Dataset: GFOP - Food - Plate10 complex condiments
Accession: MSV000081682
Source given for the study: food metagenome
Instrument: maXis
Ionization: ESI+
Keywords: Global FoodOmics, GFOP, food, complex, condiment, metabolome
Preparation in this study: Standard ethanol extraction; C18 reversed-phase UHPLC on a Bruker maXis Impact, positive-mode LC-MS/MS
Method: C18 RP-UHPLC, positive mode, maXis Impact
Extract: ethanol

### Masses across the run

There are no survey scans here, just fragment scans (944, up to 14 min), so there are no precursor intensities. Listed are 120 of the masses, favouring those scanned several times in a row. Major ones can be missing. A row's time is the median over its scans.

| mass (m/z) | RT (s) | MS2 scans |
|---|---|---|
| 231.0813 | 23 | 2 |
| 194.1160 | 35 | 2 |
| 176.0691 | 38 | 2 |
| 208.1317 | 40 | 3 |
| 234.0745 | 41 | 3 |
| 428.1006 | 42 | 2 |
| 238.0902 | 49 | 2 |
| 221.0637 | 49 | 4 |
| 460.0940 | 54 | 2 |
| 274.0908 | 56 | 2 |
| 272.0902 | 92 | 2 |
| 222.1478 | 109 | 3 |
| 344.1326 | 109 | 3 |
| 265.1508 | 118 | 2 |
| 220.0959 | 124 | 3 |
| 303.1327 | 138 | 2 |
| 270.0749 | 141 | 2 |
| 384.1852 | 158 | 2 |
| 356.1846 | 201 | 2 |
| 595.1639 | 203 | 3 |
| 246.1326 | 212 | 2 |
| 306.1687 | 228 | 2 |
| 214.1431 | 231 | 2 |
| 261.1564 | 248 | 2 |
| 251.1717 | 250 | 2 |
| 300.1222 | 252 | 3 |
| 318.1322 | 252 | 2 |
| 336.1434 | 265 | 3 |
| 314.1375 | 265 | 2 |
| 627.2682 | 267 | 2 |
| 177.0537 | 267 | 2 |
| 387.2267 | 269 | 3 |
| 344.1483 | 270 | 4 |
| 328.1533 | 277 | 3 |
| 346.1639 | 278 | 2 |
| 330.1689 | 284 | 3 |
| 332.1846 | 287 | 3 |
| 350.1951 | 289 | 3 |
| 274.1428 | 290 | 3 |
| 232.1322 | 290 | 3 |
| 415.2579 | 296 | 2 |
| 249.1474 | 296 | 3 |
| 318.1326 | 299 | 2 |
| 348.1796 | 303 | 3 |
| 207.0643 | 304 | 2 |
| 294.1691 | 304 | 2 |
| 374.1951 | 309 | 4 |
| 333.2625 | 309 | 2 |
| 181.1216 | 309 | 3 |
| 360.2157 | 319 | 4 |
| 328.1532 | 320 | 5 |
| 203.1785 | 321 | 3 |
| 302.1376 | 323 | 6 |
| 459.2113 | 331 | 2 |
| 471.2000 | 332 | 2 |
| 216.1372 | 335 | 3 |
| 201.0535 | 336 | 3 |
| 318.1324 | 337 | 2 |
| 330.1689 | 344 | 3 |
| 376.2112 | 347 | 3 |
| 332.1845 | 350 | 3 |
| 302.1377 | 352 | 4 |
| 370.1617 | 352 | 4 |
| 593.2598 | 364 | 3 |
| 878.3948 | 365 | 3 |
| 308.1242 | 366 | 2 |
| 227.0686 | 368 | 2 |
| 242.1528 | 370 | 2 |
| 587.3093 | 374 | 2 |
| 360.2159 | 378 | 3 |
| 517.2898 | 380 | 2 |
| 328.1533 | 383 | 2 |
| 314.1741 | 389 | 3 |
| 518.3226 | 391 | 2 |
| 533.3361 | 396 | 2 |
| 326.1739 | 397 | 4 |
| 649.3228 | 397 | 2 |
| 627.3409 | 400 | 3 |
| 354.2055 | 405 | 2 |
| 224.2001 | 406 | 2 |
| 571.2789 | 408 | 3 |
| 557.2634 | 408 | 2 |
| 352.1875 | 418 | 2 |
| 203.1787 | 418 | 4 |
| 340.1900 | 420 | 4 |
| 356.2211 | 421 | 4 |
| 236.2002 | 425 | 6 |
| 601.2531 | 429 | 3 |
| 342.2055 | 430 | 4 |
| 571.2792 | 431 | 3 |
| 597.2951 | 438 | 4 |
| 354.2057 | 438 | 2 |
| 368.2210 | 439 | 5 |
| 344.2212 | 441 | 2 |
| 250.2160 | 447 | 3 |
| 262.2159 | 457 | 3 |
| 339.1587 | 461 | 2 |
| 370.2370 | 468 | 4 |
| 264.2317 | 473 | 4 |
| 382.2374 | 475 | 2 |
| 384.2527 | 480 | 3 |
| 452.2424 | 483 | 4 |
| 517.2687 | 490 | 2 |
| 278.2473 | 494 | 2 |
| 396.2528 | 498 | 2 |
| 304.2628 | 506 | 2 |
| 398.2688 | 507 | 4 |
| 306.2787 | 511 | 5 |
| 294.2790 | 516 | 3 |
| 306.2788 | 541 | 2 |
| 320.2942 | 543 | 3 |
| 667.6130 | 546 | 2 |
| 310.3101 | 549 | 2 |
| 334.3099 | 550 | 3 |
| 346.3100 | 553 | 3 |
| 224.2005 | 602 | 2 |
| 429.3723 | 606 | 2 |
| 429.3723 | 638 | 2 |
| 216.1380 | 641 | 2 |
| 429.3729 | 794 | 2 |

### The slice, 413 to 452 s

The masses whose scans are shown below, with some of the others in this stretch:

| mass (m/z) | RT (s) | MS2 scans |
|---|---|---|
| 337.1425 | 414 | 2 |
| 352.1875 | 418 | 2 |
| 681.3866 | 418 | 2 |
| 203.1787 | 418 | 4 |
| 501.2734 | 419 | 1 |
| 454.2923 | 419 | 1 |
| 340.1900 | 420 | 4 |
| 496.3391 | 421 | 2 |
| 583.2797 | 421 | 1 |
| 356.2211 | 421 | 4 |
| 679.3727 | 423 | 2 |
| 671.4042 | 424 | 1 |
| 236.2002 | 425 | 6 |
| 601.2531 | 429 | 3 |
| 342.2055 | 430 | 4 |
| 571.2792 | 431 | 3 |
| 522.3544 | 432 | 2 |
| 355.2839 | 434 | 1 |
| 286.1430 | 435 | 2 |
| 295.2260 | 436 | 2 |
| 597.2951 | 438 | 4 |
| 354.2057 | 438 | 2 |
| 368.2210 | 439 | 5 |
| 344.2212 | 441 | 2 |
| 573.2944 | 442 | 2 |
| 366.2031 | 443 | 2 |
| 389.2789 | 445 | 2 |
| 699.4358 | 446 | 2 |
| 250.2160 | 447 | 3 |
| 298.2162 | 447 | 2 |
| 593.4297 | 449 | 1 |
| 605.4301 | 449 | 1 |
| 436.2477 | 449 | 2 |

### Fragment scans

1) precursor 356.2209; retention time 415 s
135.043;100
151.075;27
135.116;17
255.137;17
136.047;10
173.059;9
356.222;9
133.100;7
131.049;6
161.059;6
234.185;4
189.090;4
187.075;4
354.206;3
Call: Composition C22H30NO3+; not identified further. Class: Benzodioxoles.
Assigned peaks: 356.222 C22H30NO3+ (precursor); 255.137 C17H19O2+; 234.185 C15H24NO+; 173.059 C11H9O2+; 161.059 C10H9O2+; 151.075 C9H11O2+; 135.116 C10H15+; 133.100 C10H13+; 131.049 C9H7O+

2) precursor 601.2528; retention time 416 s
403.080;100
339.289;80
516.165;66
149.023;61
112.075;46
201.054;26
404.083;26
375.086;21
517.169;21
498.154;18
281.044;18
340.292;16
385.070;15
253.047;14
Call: Fragments with one fitting formula: 112.075 C6H10NO+.

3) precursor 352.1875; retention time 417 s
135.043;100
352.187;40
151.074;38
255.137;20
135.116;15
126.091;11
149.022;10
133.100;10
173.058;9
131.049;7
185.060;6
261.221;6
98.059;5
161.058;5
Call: Best ion formula, uncertain: C20H27NNaO3+.
Assigned peaks: 352.187 C20H27NNaO3+ (precursor); 255.137 C17H19O2+; 161.058 C10H9O2+; 151.074 C9H11O2+; 149.022 C8H5O3+; 135.116 C10H15+; 133.100 C10H13+; 131.049 C9H7O+; 126.091 C7H12NO+; 98.059 C5H8NO+

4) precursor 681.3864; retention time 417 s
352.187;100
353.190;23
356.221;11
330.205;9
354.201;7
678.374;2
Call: Best ion formula, uncertain: C40H54N2NaO6+. Another ion of the same compound would help confirm this.
Assigned peaks: 356.221 C22H30NO3+; 354.201 C20H29NNaO3+; 330.205 C20H28NO3+

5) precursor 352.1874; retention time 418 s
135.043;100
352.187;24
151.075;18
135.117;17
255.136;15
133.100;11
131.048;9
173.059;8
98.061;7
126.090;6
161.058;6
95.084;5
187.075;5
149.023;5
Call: Best ion formula, uncertain: C20H27NNaO3+.
Assigned peaks: 352.187 C20H27NNaO3+ (precursor); 255.136 C17H19O2+; 187.075 C12H11O2+; 173.059 C11H9O2+; 151.075 C9H11O2+; 149.023 C8H5O3+; 135.117 C10H15+; 133.100 C10H13+; 131.048 C9H7O+; 95.084 C7H11+

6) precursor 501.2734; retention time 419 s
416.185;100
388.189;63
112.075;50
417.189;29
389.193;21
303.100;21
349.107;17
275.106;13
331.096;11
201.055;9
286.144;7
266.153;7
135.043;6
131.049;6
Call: Candidate ion formulas, none certain: C31H37N2O4+ 0.36.

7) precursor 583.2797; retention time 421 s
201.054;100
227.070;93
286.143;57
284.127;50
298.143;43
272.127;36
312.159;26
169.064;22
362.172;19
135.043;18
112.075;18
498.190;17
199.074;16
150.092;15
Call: Ion C35H39N2O6+, likely [M+H]+ of C35H38N2O6; structure open. Class: Benzodioxoles.
Assigned peaks: 498.190 C30H28NO6+; 362.172 C23H24NO3+; 312.159 C19H22NO3+; 298.143 C18H20NO3+; 286.143 C17H20NO3+; 284.127 C17H18NO3+; 272.127 C16H18NO3+; 227.070 C14H11O3+; 201.054 C12H9O3+; 199.074 C13H11O2+; 169.064 C12H9O+; 112.075 C6H10NO+

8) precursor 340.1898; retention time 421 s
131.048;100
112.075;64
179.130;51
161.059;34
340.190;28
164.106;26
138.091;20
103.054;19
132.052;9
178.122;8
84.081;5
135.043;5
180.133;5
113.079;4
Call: Composition C21H26NO3+; not identified further. Class: Benzodioxoles.
Assigned peaks: 340.190 C21H26NO3+ (precursor); 179.130 C11H17NO+•; 178.122 C11H16NO+; 164.106 C10H14NO+; 161.059 C10H9O2+; 138.091 C8H12NO+; 131.048 C9H7O+; 112.075 C6H10NO+; 103.054 C8H7+; 84.081 C5H10N+

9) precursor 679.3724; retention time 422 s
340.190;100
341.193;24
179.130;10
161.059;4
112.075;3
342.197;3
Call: Composition C42H51N2O6+; not identified further. Class: Benzodioxoles.
Assigned peaks: 340.190 C21H26NO3+; 179.130 C11H17NO+•; 161.059 C10H9O2+

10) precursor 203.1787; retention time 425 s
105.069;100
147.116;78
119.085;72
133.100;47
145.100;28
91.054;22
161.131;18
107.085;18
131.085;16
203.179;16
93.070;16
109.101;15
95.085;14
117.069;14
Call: Composition C15H23+; not identified further.
Assigned peaks: 203.179 C15H23+ (precursor); 161.131 C12H17+; 147.116 C11H15+; 145.100 C11H13+; 133.100 C10H13+; 131.085 C10H11+; 119.085 C9H11+; 117.069 C9H9+; 109.101 C8H13+; 107.085 C8H11+; 105.069 C8H9+; 95.085 C7H11+; 93.070 C7H9+; 91.054 C7H7+

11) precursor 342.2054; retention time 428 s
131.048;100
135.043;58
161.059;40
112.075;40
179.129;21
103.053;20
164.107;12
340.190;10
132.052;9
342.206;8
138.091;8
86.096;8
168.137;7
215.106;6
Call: Composition C21H28NO3+; not identified further. Class: Benzodioxoles.
Assigned peaks: 342.206 C21H28NO3+ (precursor); 215.106 C14H15O2+; 179.129 C11H17NO+•; 168.137 C10H18NO+; 164.107 C10H14NO+; 161.059 C10H9O2+; 138.091 C8H12NO+; 131.048 C9H7O+; 112.075 C6H10NO+; 103.053 C8H7+; 86.096 C5H12N+

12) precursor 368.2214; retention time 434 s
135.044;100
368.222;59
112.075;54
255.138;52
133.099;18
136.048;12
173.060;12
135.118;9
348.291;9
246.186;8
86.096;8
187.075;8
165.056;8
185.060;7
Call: Composition C23H30NO3+; not identified further. Class: Benzodioxoles.
Assigned peaks: 368.222 C23H30NO3+ (precursor); 255.138 C17H19O2+; 187.075 C12H11O2+; 185.060 C12H9O2+; 173.060 C11H9O2+; 112.075 C6H10NO+; 86.096 C5H12N+

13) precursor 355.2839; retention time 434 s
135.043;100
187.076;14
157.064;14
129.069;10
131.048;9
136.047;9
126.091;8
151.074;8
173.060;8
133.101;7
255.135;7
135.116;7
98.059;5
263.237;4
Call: Fragments with one fitting formula: 135.116 C10H15+, 133.101 C10H13+, 129.069 C10H9+, 126.091 C7H12NO+.

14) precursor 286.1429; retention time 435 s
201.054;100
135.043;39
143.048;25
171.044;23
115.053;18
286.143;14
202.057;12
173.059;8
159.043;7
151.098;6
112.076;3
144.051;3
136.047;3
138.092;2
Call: Neutral formula C17H19NO3 ([M+H]+); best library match Piperine, SMILES O=C(C=CC=Cc1ccc2c(c1)OCO2)N1CCCCC1. Belongs to Alkaloids and derivatives.
Assigned peaks: 286.143 C17H20NO3+ (precursor); 201.054 C12H9O3+ (piece *C(=O)C=CC=Cc1ccc2c(c1)OCO2); 173.059 C11H9O2+ (piece *C=CC=Cc1ccc2c(c1)OCO2); 171.044 C11H7O2+; 159.043 C10H7O2+; 143.048 C10H7O+; 115.053 C9H7+; 112.076 C6H10NO+ (piece *C(=O)N1CCCCC1)

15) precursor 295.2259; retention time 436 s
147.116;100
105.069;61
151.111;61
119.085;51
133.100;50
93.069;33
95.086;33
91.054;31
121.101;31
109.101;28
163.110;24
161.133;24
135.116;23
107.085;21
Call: Composition C18H31O3+; not identified further.
Assigned peaks: 163.110 C11H15O+; 161.133 C12H17+; 151.111 C10H15O+; 147.116 C11H15+; 135.116 C10H15+; 133.100 C10H13+; 121.101 C9H13+; 119.085 C9H11+; 109.101 C8H13+; 107.085 C8H11+; 105.069 C8H9+; 95.086 C7H11+; 93.069 C7H9+; 91.054 C7H7+

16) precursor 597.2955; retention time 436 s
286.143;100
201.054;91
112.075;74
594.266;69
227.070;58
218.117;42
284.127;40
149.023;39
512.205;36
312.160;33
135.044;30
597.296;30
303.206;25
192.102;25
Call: Ion C36H41N2O6+, likely [M+H]+ of C36H40N2O6; structure open. Class: Benzodioxoles.
Candidates for C36H40N2O6 [M+H]+, with the chance of each: O=C(C1C=CC(C=Cc2ccc3c(c2)OCO3)C(C=Cc2ccc3c(c2)OCO3)C1C(=O)N1CCCCC1)N1CCCCC1 0.05; Pipercyclobutanamide B, O=C(C=CC1C(C=CC=Cc2ccc3c(c2)OCO3)C(C(=O)N2CCCCC2)C1c1ccc2c(c1)OCO2)N1CCCCC1 0.05; O=C(C=CC1C(C=Cc2ccc3c(c2)OCO3)C(C=Cc2ccc3c(c2)OCO3)C1C(=O)N1CCCCC1)N1CCCCC1 0.03; something else 0.87
Assigned peaks: 597.296 C36H41N2O6+ (precursor); 512.205 C31H30NO6+; 312.160 C19H22NO3+; 303.206 C18H27N2O2+; 286.143 C17H20NO3+; 284.127 C17H18NO3+; 227.070 C14H11O3+; 218.117 C13H16NO2+; 201.054 C12H9O3+; 192.102 C11H14NO2+; 149.023 C8H5O3+; 112.075 C6H10NO+

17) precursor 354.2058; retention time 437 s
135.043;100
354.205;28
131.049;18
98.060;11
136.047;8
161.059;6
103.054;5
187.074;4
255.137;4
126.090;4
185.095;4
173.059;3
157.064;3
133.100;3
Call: Composition C22H28NO3+; not identified further. Class: Benzodioxoles.
Assigned peaks: 354.205 C22H28NO3+ (precursor); 255.137 C17H19O2+; 187.074 C12H11O2+; 161.059 C10H9O2+; 131.049 C9H7O+; 103.054 C8H7+; 98.060 C5H8NO+

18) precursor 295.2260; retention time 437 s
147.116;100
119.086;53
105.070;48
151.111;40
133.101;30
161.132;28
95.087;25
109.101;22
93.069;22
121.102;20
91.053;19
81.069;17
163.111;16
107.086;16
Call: Composition C18H31O3+; not identified further.
Assigned peaks: 163.111 C11H15O+; 161.132 C12H17+; 151.111 C10H15O+; 147.116 C11H15+; 133.101 C10H13+; 121.102 C9H13+; 119.086 C9H11+; 109.101 C8H13+; 107.086 C8H11+; 105.070 C8H9+; 93.069 C7H9+; 91.053 C7H7+; 81.069 C6H9+

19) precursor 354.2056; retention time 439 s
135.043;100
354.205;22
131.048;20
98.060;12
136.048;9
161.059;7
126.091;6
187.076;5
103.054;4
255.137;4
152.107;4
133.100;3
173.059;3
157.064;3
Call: Composition C22H28NO3+; not identified further. Class: Benzodioxoles.
Assigned peaks: 354.205 C22H28NO3+ (precursor); 161.059 C10H9O2+; 131.048 C9H7O+; 126.091 C7H12NO+; 103.054 C8H7+; 98.060 C5H8NO+

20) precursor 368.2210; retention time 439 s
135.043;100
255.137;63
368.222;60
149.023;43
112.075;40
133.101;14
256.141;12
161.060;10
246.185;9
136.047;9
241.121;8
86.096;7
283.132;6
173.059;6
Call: Composition C23H30NO3+; not identified further. Class: Benzodioxoles.
Assigned peaks: 368.222 C23H30NO3+ (precursor); 283.132 C18H19O3+; 255.137 C17H19O2+; 246.185 C16H24NO+; 241.121 C16H17O2+; 173.059 C11H9O2+; 161.060 C10H9O2+; 149.023 C8H5O3+; 133.101 C10H13+; 112.075 C6H10NO+; 86.096 C5H12N+

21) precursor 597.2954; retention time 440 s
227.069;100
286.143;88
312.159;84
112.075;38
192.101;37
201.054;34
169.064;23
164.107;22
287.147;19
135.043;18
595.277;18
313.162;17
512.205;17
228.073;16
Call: Ion C36H41N2O6+, likely [M+H]+ of C36H40N2O6; structure open. Class: Benzodioxoles.
Candidates for C36H40N2O6 [M+H]+, with the chance of each: O=C(C1C=CC(C=Cc2ccc3c(c2)OCO3)C(C=Cc2ccc3c(c2)OCO3)C1C(=O)N1CCCCC1)N1CCCCC1 0.07; Pipercyclobutanamide B, O=C(C=CC1C(C=CC=Cc2ccc3c(c2)OCO3)C(C(=O)N2CCCCC2)C1c1ccc2c(c1)OCO2)N1CCCCC1 0.05; O=C(C=CC1C(C=Cc2ccc3c(c2)OCO3)C(C=Cc2ccc3c(c2)OCO3)C1C(=O)N1CCCCC1)N1CCCCC1 0.04; O=C(C=CC1C(C=Cc2ccc3c(c2)OCO3)C(C=CC(=O)N2CCCCC2)C1c1ccc2c(c1)OCO2)N1CCCCC1 (in silico) 0.04; something else 0.80
Assigned peaks: 512.205 C31H30NO6+; 312.159 C19H22NO3+; 286.143 C17H20NO3+; 227.069 C14H11O3+; 201.054 C12H9O3+; 192.101 C11H14NO2+; 169.064 C12H9O+; 164.107 C10H14NO+; 112.075 C6H10NO+

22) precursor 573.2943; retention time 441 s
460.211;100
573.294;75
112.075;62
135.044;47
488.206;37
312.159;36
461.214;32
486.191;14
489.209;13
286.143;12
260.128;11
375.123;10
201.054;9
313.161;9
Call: Ion C34H41N2O6+, likely [M+H]+ of C34H40N2O6; structure open. Class: Benzodioxoles.
Candidates for C34H40N2O6 [M+H]+, with the chance of each: O=C(C1C=CC(c2ccc3c(c2)OCO3)C(C(=O)N2CCCCC2)C1CCc1ccc2c(c1)OCO2)N1CCCCC1 0.27; O=C(C=CC1C(CCc2ccc3c(c2)OCO3)C(C(=O)N2CCCCC2)C1c1ccc2c(c1)OCO2)N1CCCCC1 0.06; O=C(C1C=CC(c2ccc3c(c2)OCO3)C(CCc2ccc3c(c2)OCO3)C1C(=O)N1CCCCC1)N1CCCCC1 (in silico) 0.05; something else 0.62
Assigned peaks: 573.294 C34H41N2O6+ (precursor); 488.206 C29H30NO6+; 486.191 C29H28NO6+; 460.211 C28H30NO5+; 375.123 C23H19O5+; 312.159 C19H22NO3+; 286.143 C17H20NO3+; 260.128 C15H18NO3+; 201.054 C12H9O3+; 112.075 C6H10NO+

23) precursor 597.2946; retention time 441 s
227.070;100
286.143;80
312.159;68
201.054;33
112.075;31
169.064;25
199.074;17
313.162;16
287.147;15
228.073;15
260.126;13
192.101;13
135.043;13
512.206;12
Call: Ion C36H41N2O6+, likely [M+H]+ of C36H40N2O6; structure open. Class: Benzodioxoles.
Candidates for C36H40N2O6 [M+H]+, with the chance of each: O=C(C1C=CC(C=Cc2ccc3c(c2)OCO3)C(C=Cc2ccc3c(c2)OCO3)C1C(=O)N1CCCCC1)N1CCCCC1 0.07; Pipercyclobutanamide B, O=C(C=CC1C(C=CC=Cc2ccc3c(c2)OCO3)C(C(=O)N2CCCCC2)C1c1ccc2c(c1)OCO2)N1CCCCC1 0.05; O=C(C=CC1C(C=Cc2ccc3c(c2)OCO3)C(C=Cc2ccc3c(c2)OCO3)C1C(=O)N1CCCCC1)N1CCCCC1 0.04; O=C(C=CC1C(C=Cc2ccc3c(c2)OCO3)C(C=CC(=O)N2CCCCC2)C1c1ccc2c(c1)OCO2)N1CCCCC1 (in silico) 0.04; something else 0.80
Assigned peaks: 512.206 C31H30NO6+; 312.159 C19H22NO3+; 286.143 C17H20NO3+; 260.126 C15H18NO3+; 227.070 C14H11O3+; 201.054 C12H9O3+; 199.074 C13H11O2+; 192.101 C11H14NO2+; 169.064 C12H9O+; 112.075 C6H10NO+

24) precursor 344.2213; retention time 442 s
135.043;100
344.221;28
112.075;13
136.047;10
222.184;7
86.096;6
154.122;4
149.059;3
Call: [M+H]+ of Piperolein B (C21H29NO3); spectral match. O=C(CCCCCCC=Cc1ccc2c(c1)OCO2)N1CCCCC1. Belongs to Organoheterocyclic compounds > Benzodioxoles.
Assigned peaks: 344.221 C21H30NO3+ (precursor); 222.184 C14H24NO+ (piece *C=CCCCCCCC(=O)N1CCCCC1); 154.122 C9H16NO+ (piece *CCCC(=O)N1CCCCC1); 112.075 C6H10NO+ (piece *C(=O)N1CCCCC1); 86.096 C5H12N+ (piece *N1CCCCC1)

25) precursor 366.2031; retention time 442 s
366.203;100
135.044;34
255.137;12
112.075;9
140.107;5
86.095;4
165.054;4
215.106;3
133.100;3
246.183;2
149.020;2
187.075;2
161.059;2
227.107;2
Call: Comes out with scan 24, and together they fit one molecule, C21H29NO3, as [M+H]+ there and [M+Na]+ here. Likely Piperolein B, O=C(CCCCCCC=Cc1ccc2c(c1)OCO2)N1CCCCC1 (C21H29NO3, [M+Na]+). Class: Benzodioxoles. Another ion of the same compound would help confirm this.
Assigned peaks: 366.203 C21H29NNaO3+ (precursor); 255.137 C17H19O2+; 246.183 C16H24NO+; 215.106 C14H15O2+; 187.075 C12H11O2+; 165.054 C9H9O3+; 161.059 C10H9O2+ (piece *CC=Cc1ccc2c(c1)OCO2); 149.020 C6H6NaO3+; 133.100 C10H13+; 112.075 C6H10NO+ (piece *C(=O)N1CCCCC1); 86.095 C5H12N+ (piece *N1CCCCC1)

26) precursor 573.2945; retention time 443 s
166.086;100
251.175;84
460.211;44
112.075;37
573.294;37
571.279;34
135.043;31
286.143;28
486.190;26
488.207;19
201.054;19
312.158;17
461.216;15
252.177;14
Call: Ion C34H41N2O6+, likely [M+H]+ of C34H40N2O6; structure open. Class: Benzodioxoles.
Candidates for C34H40N2O6 [M+H]+, with the chance of each: O=C(C1C=CC(c2ccc3c(c2)OCO3)C(C(=O)N2CCCCC2)C1CCc1ccc2c(c1)OCO2)N1CCCCC1 0.05; O=C(C1C(C=Cc2ccc3c(c2)OCO3)C(CCc2ccc3c(c2)OCO3)C1C(=O)N1CCCCC1)N1CCCCC1 (in silico) 0.04; O=C(C=CC1C(CCc2ccc3c(c2)OCO3)C(C(=O)N2CCCCC2)C1c1ccc2c(c1)OCO2)N1CCCCC1 0.03; something else 0.88
Assigned peaks: 573.294 C34H41N2O6+ (precursor); 486.190 C29H28NO6+; 460.211 C28H30NO5+; 312.158 C19H22NO3+; 286.143 C17H20NO3+; 251.175 C14H23N2O2+; 201.054 C12H9O3+; 166.086 C9H12NO2+; 112.075 C6H10NO+

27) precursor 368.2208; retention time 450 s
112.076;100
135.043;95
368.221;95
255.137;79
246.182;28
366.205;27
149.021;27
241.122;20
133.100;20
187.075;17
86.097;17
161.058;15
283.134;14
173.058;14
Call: Composition C23H30NO3+; not identified further. Class: Benzodioxoles.
Assigned peaks: 368.221 C23H30NO3+ (precursor); 255.137 C17H19O2+; 241.122 C16H17O2+; 187.075 C12H11O2+; 161.058 C10H9O2+; 112.076 C6H10NO+

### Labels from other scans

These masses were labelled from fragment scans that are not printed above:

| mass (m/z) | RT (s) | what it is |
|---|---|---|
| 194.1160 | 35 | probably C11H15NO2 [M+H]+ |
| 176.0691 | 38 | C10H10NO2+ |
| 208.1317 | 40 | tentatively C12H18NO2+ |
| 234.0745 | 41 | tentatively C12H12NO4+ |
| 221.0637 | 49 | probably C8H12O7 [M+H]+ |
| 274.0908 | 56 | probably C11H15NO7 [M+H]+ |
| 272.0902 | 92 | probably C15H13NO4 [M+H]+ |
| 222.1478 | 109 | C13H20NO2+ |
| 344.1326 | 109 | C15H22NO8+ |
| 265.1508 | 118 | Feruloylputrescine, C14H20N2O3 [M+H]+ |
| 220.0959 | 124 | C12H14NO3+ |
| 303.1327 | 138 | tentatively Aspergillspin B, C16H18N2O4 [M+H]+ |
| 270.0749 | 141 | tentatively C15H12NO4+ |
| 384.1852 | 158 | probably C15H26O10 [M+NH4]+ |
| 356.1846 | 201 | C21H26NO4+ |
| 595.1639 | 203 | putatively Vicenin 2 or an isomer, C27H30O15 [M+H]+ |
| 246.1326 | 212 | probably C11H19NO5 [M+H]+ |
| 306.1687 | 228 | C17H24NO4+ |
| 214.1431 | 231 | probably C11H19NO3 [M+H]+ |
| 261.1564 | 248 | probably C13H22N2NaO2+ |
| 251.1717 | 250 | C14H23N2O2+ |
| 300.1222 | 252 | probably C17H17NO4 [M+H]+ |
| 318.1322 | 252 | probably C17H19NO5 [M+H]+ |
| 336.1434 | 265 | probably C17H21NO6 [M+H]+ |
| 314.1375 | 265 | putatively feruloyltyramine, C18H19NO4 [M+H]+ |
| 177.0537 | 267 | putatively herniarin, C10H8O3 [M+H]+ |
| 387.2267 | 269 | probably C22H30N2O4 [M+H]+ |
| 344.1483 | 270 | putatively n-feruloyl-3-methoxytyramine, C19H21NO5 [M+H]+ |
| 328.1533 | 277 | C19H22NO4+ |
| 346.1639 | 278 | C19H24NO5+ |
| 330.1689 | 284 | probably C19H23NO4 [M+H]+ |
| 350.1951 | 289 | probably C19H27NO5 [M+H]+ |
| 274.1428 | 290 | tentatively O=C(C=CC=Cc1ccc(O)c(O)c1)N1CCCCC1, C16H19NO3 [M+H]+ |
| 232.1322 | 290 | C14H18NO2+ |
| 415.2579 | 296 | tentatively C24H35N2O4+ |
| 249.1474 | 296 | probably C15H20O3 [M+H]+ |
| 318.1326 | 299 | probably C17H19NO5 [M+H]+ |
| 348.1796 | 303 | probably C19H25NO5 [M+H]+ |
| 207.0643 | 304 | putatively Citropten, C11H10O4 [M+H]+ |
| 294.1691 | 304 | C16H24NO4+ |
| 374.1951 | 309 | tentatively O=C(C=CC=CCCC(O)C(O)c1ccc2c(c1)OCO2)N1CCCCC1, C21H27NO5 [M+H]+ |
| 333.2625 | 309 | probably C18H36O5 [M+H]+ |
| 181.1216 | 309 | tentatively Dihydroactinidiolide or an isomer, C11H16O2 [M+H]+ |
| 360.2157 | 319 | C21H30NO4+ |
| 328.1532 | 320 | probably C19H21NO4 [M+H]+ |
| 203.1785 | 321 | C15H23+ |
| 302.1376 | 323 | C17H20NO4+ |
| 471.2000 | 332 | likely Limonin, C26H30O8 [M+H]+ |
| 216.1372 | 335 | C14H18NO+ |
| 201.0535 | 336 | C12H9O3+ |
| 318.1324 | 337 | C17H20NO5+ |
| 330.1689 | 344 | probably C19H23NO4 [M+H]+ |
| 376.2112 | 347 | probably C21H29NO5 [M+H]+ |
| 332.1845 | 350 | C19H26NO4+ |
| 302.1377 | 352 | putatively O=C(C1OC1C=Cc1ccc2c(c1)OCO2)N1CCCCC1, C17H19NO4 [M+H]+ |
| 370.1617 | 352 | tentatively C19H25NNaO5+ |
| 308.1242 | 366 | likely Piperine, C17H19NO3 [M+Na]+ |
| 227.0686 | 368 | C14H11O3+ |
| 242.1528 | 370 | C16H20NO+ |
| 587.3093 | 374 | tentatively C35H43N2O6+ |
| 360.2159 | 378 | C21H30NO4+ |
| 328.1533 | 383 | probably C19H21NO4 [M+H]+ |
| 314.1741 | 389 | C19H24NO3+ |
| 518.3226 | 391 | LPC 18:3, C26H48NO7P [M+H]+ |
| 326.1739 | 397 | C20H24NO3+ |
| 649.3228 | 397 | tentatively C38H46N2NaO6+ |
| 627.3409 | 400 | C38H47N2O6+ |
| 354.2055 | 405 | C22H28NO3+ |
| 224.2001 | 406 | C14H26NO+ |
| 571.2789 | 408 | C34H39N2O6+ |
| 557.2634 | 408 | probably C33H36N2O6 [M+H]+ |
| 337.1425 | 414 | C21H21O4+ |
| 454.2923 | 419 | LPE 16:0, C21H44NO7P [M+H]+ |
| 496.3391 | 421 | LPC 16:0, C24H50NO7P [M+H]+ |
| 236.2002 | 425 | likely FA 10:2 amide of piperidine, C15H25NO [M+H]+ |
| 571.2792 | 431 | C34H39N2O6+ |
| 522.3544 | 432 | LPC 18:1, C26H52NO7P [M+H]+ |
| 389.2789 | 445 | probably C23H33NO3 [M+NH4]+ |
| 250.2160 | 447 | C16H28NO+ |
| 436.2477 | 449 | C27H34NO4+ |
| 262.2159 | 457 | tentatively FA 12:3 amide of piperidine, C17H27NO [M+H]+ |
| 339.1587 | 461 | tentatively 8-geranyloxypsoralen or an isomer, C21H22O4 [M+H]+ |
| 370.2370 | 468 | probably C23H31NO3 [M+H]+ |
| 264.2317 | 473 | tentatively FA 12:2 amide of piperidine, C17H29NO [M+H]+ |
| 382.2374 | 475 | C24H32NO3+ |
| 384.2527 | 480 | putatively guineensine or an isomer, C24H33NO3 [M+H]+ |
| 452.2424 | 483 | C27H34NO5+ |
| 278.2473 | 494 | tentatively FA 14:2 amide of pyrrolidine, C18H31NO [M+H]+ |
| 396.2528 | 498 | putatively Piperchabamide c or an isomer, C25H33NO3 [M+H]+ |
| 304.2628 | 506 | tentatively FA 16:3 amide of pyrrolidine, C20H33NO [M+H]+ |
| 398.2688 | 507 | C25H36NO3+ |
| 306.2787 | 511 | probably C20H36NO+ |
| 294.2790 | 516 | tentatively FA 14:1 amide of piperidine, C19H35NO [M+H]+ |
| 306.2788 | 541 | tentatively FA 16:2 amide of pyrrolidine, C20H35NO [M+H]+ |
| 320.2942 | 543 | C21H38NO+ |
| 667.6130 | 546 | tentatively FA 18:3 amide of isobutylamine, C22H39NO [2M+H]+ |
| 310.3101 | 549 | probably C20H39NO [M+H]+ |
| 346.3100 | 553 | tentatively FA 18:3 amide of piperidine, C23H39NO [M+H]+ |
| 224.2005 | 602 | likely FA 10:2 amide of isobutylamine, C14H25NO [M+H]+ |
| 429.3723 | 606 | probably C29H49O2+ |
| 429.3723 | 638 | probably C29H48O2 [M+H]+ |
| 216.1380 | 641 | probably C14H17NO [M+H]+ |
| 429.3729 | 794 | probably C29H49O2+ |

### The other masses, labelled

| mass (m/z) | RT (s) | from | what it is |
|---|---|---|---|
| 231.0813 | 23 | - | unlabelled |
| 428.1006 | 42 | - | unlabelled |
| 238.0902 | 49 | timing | probably [M+NH4]+ of the molecule that gives 221.0637 (C8H12O7) |
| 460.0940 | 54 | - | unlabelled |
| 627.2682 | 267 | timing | probably [2M+H]+ of the molecule that gives 314.1375 (putatively feruloyltyramine) |
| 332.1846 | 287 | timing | probably [M+H-H2O]+ of the molecule that gives 350.1951 (C19H27NO5) |
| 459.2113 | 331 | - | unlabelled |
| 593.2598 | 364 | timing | probably [2M+Na]+ of the molecule that gives 308.1242 (likely Piperine) |
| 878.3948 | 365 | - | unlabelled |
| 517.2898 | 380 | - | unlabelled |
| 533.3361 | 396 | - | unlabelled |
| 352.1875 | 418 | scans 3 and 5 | tentatively C20H27NNaO3+ |
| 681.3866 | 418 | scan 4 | tentatively C40H54N2NaO6+ |
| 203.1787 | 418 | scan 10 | C15H23+ |
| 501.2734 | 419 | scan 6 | unlabelled |
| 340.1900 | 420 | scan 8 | C21H26NO3+ |
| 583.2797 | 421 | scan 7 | probably C35H38N2O6 [M+H]+ |
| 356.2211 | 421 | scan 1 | C22H30NO3+ |
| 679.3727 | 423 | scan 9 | C42H51N2O6+ |
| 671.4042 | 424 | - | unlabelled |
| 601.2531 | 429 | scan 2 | unlabelled |
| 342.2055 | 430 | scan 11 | C21H28NO3+ |
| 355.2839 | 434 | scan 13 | unlabelled |
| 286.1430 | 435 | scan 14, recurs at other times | putatively Piperine, C17H19NO3 [M+H]+ (perhaps background, or a peak's tail) |
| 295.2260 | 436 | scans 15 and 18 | C18H31O3+ |
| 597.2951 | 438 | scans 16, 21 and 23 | probably C36H40N2O6 [M+H]+ |
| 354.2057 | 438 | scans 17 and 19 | C22H28NO3+ |
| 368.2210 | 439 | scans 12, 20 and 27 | C23H30NO3+ |
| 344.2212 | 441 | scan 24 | putatively Piperolein B, C21H29NO3 [M+H]+ |
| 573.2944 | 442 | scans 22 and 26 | probably C34H40N2O6 [M+H]+ |
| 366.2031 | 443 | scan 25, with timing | probably [M+Na]+ of the molecule that gives 344.2212 (putatively Piperolein B) |
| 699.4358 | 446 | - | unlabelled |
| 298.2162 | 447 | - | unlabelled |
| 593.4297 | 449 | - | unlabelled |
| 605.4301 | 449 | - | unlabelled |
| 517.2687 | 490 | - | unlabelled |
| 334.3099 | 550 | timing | probably [M+H]+ of the molecule that gives 667.6130 (tentatively FA 18:3 amide of isobutylamine) |

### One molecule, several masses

- At 49 s, 2 masses probably come from one molecule, C8H12O7: 221.0637 [M+H]+ and 238.0902 [M+NH4]+.
- At 265 s, 2 masses probably come from one molecule, putatively feruloyltyramine (C18H19NO4): 314.1375 [M+H]+ and 627.2682 [2M+H]+.
- At 289 s, 2 masses probably come from one molecule, C19H27NO5: 350.1951 [M+H]+ and 332.1846 [M+H-H2O]+.
- At 366 s, 2 masses probably come from one molecule, likely Piperine (C17H19NO3): 308.1242 [M+Na]+ and 593.2598 [2M+Na]+.
- At 441 s, 2 masses probably come from one molecule, putatively Piperolein B (C21H29NO3): 344.2212 [M+H]+ and 366.2031 [M+Na]+.
- At 546 s, 2 masses probably come from one molecule, tentatively FA 18:3 amide of isobutylamine (C22H39NO): 667.6130 [2M+H]+ and 334.3099 [M+H]+.